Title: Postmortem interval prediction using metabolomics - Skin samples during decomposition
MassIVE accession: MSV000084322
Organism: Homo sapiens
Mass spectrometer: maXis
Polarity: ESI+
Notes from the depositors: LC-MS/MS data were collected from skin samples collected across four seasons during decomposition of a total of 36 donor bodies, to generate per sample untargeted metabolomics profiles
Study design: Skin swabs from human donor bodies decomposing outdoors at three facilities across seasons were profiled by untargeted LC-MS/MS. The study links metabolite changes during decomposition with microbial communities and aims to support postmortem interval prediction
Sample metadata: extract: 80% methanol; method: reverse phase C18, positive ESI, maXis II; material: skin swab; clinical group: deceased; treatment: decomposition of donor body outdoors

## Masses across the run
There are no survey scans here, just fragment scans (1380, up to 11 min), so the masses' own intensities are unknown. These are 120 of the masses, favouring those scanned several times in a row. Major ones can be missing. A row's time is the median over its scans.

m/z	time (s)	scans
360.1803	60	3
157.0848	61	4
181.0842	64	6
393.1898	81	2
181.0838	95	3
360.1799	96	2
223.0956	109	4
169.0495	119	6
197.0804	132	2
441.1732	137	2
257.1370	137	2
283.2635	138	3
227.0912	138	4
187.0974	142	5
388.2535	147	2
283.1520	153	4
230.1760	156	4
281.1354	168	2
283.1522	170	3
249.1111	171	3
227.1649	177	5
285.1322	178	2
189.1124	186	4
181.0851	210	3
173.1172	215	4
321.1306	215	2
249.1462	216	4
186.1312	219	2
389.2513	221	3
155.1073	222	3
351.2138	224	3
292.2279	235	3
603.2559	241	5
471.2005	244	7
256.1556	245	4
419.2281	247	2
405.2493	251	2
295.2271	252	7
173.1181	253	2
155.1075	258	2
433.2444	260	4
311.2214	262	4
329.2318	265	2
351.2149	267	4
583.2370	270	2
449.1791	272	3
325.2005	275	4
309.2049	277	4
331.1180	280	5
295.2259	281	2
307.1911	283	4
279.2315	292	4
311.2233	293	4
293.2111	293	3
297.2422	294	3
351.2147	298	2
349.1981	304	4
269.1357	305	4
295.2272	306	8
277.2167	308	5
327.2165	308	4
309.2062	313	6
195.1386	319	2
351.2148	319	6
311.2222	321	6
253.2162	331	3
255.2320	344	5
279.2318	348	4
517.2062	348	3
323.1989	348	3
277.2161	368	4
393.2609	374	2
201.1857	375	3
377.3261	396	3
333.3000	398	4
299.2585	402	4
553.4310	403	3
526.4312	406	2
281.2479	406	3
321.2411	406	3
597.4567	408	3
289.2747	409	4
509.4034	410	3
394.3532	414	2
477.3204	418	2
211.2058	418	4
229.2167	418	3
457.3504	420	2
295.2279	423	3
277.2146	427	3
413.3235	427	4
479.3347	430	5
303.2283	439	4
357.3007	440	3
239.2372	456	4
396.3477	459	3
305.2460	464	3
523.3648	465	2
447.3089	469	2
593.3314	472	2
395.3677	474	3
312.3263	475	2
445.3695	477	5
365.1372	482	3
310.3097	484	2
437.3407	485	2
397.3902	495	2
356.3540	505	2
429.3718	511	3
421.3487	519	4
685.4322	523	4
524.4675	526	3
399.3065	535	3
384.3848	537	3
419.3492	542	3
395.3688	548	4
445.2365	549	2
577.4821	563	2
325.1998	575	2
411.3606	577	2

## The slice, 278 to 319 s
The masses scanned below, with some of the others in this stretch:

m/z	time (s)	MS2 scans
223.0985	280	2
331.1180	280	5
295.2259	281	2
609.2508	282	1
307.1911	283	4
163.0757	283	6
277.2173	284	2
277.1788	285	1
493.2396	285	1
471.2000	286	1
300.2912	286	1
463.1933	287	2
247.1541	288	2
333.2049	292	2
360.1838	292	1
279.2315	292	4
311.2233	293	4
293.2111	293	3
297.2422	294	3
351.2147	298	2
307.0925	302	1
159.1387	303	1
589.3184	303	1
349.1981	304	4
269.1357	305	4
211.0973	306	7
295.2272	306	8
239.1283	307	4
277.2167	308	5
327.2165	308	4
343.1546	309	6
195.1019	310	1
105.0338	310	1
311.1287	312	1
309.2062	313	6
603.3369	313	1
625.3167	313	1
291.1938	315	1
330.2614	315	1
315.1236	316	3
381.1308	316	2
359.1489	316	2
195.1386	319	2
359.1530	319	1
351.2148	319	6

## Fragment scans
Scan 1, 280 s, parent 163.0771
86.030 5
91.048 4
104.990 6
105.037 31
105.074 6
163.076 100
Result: Tentative formulas, best first: C7H15O2S+, score 0.19.

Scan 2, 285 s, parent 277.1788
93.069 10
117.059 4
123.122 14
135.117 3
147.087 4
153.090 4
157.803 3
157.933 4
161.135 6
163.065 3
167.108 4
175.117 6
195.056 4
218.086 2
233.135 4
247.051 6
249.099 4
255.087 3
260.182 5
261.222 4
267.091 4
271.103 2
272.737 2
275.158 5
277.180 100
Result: Ion formula probably C15H26NaO3+. This scan alone may not settle the call.

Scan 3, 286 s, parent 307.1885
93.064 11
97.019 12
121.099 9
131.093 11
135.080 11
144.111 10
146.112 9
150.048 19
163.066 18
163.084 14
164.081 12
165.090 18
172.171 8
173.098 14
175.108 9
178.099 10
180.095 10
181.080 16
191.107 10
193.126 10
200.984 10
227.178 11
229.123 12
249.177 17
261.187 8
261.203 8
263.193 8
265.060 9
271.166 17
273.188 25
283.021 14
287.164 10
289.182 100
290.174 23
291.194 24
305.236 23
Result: Ion formula probably C18H27O4+.

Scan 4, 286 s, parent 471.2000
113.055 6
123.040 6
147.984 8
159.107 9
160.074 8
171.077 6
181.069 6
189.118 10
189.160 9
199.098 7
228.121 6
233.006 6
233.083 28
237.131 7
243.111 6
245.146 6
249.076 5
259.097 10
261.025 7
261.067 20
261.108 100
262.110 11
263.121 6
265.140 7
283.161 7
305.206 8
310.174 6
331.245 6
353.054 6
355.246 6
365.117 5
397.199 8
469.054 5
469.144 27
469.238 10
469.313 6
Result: Ion C24H32NaO8+, likely [M+Na]+ of C24H32O8; structure open. This scan alone may not settle the call. Estimated probability 0.75.
Peak formulas, by exact mass:
171.077 C10H12NaO+
199.098 C10H15O4+
233.083 C13H13O4+
259.097 C15H15O4+
261.108 C13H18NaO4+
265.140 C13H22NaO4+
397.199 C22H30NaO5+ (C2H2O3 lost)

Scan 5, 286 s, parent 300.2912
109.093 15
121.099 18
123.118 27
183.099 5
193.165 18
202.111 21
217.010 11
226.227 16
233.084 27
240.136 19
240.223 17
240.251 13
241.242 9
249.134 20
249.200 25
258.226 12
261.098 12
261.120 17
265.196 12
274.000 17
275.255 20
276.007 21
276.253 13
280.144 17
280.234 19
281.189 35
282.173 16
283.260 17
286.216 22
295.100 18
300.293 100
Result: Ion formula probably C18H38NO2+. This scan alone may not settle the call. Some main peaks are unassigned, so the spectrum may be mixed.

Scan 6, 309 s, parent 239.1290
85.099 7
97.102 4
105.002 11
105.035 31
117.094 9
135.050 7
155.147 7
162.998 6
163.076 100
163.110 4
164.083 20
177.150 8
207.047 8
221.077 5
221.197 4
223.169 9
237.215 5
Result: Ion C13H19O4+, likely [M+H]+ of C13H18O4; structure open. Estimated probability 0.93. Class: Benzene and substituted derivatives. This scan alone may not settle the call.
Peak formulas, by exact mass:
97.102 C7H13+ (C6H6O4 lost)
105.035 C7H5O+ (C6H14O3 lost)
163.076 C10H11O2+ (C3H8O2 lost)
163.110 C11H15O+ (C2H4O3 lost)
Ranked candidates for C13H18O4 [M+H]+:
1-(2-hydroxypropoxy)propan-2-yl benzoate, CC(O)COCC(C)OC(=O)c1ccccc1, p=0.17
1-(1-hydroxypropan-2-yloxy)propan-2-yl benzoate, CC(CO)OCC(C)OC(=O)c1ccccc1, p=0.08
2-(2-hydroxypropoxy)propyl benzoate, CC(O)COC(C)COC(=O)c1ccccc1, p=0.08
3-(3-hydroxypropoxy)propyl benzoate, O=C(OCCCOCCCO)c1ccccc1, p=0.05
2-(1-hydroxypropan-2-yloxy)propyl benzoate, CC(CO)OC(C)COC(=O)c1ccccc1, p=0.04
none of these, p=0.58

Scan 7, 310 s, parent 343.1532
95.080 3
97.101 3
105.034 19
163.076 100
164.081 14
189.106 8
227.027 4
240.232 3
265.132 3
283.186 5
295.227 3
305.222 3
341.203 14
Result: [M+H]+ of C20H22O5; best candidate, uncertain: Di(propylene glycol) dibenzoate, CC(COCC(C)OC(=O)c1ccccc1)OC(=O)c1ccccc1. This scan alone may not settle the call. Estimated probability 0.57.
Peak formulas, by exact mass:
105.034 C7H5O+
163.076 C10H11O2+ (C10H12O3 lost)
Ranked candidates for C20H22O5 [M+H]+:
Di(propylene glycol) dibenzoate, CC(COCC(C)OC(=O)c1ccccc1)OC(=O)c1ccccc1, p=0.57
2-(2-benzoyloxypropoxy)propyl benzoate, CC(COC(=O)c1ccccc1)OCC(C)OC(=O)c1ccccc1, p=0.07
3-(3-benzoyloxypropoxy)propyl benzoate, O=C(OCCCOCCCOC(=O)c1ccccc1)c1ccccc1, p=0.07
none of these, p=0.29

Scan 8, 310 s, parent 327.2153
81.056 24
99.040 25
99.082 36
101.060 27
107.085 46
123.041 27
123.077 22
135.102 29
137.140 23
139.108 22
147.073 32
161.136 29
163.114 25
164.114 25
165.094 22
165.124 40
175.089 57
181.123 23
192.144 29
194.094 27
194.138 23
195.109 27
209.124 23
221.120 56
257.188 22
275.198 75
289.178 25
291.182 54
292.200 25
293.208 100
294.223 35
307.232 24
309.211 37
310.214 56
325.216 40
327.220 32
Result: Ion formula probably C18H31O5+. This scan alone may not settle the call. Some main peaks are unassigned, so the spectrum may be mixed.

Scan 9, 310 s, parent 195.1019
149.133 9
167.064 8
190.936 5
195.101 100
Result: Ion formula C11H15O3+; adduct and structure open. This scan alone may not settle the call.

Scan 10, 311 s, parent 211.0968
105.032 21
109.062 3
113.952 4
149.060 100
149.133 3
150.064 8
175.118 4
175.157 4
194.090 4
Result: [M+H]+ of C11H14O4, probably 2-(2-Hydroxyethoxy)ethyl benzoate, O=C(OCCOCCO)c1ccccc1. This scan alone may not settle the call. Estimated probability 0.77.
Peak formulas, by exact mass:
105.032 C7H5O+ benzoyl
149.060 C9H9O2+ (C2H6O2 lost)
Ranked candidates for C11H14O4 [M+H]+:
2-(2-Hydroxyethoxy)ethyl benzoate, O=C(OCCOCCO)c1ccccc1, p=0.77
none of these, p=0.23

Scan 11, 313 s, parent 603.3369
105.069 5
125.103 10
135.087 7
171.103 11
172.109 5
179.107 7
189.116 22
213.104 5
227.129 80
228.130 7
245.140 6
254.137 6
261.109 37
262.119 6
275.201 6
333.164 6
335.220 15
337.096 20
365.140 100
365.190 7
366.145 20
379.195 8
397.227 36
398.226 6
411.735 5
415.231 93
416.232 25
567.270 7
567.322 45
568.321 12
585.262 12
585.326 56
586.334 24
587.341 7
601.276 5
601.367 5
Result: Ion formula C30H51O12+; adduct and structure open. Estimated probability 0.97.
Peak formulas, by exact mass:
105.069 C8H9+
171.103 C9H15O3+
179.107 C11H15O2+
227.129 C12H19O4+
245.140 C12H21O5+
275.201 C18H27O2+
335.220 C20H31O4+
379.195 C17H31O9+
397.227 C21H33O7+
415.231 C21H35O8+ (C9H16O4 lost)
567.322 C30H47O10+ (2 H2O lost)
585.326 C30H49O11+ (H2O lost)

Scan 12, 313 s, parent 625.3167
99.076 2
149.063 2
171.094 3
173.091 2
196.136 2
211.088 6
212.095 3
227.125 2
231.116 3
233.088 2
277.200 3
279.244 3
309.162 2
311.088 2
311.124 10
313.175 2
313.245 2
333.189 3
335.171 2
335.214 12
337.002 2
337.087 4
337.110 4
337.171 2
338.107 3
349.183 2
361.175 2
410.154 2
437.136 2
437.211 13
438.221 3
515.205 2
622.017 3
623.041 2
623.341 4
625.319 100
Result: Ion formula probably C30H50NaO12+.
Peak formulas, by exact mass:
227.125 C10H20NaO4+
277.200 C14H29O5+
313.175 C18H26NaO3+
361.175 C13H29O11+
437.211 C21H34NaO8+ (C9H16O4 lost)
515.205 C22H36NaO12+ (C8H14 lost)
625.319 C30H50NaO12+ precursor

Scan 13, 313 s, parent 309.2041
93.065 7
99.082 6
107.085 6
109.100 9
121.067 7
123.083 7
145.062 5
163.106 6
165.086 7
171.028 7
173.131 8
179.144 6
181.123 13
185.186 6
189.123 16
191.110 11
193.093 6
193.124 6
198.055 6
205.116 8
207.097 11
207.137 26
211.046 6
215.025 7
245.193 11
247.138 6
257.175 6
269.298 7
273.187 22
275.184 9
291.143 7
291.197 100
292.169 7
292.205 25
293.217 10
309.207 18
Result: Ion formula probably C18H29O4+. Estimated probability 0.59.
Peak formulas, by exact mass:
99.082 C6H11O+
107.085 C8H11+
109.100 C8H13+
173.131 C13H17+ (C5H12O4 lost)
179.144 C12H19O+ (C6H10O3 lost)
181.123 C11H17O2+ (C7H12O2 lost)
193.124 C12H17O2+ (C6H12O2 lost)
207.137 C13H19O2+ (C5H10O2 lost)
257.175 C14H25O4+ (C4H4 lost)
273.187 C18H25O2+ (2 H2O lost)
291.197 C18H27O3+ (H2O lost)
309.207 C18H29O4+ precursor

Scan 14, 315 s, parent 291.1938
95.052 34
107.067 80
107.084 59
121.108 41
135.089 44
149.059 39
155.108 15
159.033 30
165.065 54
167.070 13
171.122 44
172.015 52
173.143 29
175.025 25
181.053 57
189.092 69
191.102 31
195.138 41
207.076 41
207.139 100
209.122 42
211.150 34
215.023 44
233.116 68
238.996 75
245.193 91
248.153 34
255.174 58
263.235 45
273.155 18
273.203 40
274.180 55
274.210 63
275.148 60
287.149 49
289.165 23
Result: Ion formula C18H27O3+; adduct and structure open. This scan alone may not settle the call. Some main peaks are unassigned, so the spectrum may be mixed.

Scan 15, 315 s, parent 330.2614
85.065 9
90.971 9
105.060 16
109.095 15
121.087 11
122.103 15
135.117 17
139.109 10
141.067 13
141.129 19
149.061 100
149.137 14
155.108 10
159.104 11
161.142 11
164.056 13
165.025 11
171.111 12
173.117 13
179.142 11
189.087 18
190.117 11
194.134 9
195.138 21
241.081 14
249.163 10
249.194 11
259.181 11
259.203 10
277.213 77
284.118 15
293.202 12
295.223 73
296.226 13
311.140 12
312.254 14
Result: Ion formula probably C18H36NO4+.

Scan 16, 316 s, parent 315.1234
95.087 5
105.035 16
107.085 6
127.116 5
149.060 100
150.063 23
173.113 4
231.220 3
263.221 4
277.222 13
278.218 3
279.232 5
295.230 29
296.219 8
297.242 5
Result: [M+H]+ of C18H18O5, probably Diethylene glycol dibenzoate, O=C(OCCOCCOC(=O)c1ccccc1)c1ccccc1. This scan alone may not settle the call. Estimated probability 0.83.
Peak formulas, by exact mass:
95.087 C7H11+
105.035 C7H5O+ benzoyl
107.085 C8H11+
149.060 C9H9O2+ (C9H10O3 lost)
Ranked candidates for C18H18O5 [M+H]+:
Diethylene glycol dibenzoate, O=C(OCCOCCOC(=O)c1ccccc1)c1ccccc1, p=0.83
none of these, p=0.17

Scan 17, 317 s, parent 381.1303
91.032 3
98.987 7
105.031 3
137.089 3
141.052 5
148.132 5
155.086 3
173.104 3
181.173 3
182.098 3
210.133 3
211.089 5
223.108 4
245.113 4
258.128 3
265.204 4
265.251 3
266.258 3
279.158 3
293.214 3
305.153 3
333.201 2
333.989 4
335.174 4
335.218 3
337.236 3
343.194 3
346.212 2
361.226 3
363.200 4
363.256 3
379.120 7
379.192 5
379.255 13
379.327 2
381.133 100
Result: Ion formula probably C20H22NaO6+. Another ion of the same compound would help confirm this.

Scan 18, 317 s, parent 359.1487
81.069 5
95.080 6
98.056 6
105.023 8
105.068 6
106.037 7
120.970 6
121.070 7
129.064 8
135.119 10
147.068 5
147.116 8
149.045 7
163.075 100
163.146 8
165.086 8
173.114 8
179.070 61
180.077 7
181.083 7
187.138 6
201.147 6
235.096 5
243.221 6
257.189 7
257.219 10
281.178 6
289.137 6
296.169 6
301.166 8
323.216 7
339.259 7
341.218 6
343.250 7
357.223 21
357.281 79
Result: Ion C20H23O6+, likely [M+H]+ of C20H22O6; structure open. Estimated probability 0.77.
Peak formulas, by exact mass:
81.069 C6H9+
135.119 C10H15+
147.116 C11H15+
149.045 C5H9O5+
163.075 C10H11O2+ (C10H12O4 lost)
179.070 C10H11O3+ (C10H12O3 lost)
235.096 C13H15O4+ (C7H8O2 lost)

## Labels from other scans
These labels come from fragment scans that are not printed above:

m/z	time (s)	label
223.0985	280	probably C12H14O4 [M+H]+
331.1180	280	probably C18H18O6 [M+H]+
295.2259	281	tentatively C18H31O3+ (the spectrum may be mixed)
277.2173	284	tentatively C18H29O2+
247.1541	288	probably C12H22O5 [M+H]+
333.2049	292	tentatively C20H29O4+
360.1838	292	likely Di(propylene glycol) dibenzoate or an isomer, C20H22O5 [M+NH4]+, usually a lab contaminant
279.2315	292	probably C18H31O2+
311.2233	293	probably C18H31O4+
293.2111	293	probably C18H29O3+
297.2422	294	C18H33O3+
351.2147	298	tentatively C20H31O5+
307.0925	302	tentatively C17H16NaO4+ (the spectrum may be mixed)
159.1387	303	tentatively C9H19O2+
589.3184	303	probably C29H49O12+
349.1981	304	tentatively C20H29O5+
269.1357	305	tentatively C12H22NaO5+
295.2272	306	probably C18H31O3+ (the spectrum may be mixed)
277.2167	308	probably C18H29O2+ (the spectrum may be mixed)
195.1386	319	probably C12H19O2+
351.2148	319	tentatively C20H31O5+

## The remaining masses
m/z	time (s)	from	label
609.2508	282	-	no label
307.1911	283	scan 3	tentatively C18H27O4+
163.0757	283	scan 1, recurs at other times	no label (perhaps background, or a peak's tail)
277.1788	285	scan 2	tentatively C15H26NaO3+
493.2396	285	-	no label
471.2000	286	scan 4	probably C24H32O8 [M+Na]+
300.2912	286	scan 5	tentatively C18H38NO2+ (the spectrum may be mixed)
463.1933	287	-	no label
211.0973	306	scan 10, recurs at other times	likely 2-(2-Hydroxyethoxy)ethyl benzoate, C11H14O4 [M+H]+, usually a lab contaminant (perhaps background, or a peak's tail)
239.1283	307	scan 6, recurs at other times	probably C13H18O4 [M+H]+ (perhaps background, or a peak's tail)
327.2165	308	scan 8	tentatively C18H31O5+ (the spectrum may be mixed)
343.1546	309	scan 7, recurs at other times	tentatively Di(propylene glycol) dibenzoate, C20H22O5 [M+H]+, usually a lab contaminant (perhaps background, or a peak's tail)
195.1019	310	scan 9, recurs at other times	probably C11H15O3+ (perhaps background, or a peak's tail)
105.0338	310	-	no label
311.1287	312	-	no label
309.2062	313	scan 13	tentatively C18H29O4+
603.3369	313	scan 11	C30H51O12+
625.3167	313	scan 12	tentatively C30H50NaO12+
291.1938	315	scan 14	probably C18H27O3+ (the spectrum may be mixed)
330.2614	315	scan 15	tentatively C18H36NO4+
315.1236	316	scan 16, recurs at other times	likely Diethylene glycol dibenzoate, C18H18O5 [M+H]+, usually a lab contaminant (perhaps background, or a peak's tail)
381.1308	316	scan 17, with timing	probably [M+Na]+ of the molecule that gives 359.1489 (C20H22O6)
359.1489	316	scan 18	probably C20H22O6 [M+H]+
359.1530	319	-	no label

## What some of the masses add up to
- At 316 s, 2 masses probably come from one molecule, C20H22O6: 359.1489 [M+H]+ and 381.1308 [M+Na]+.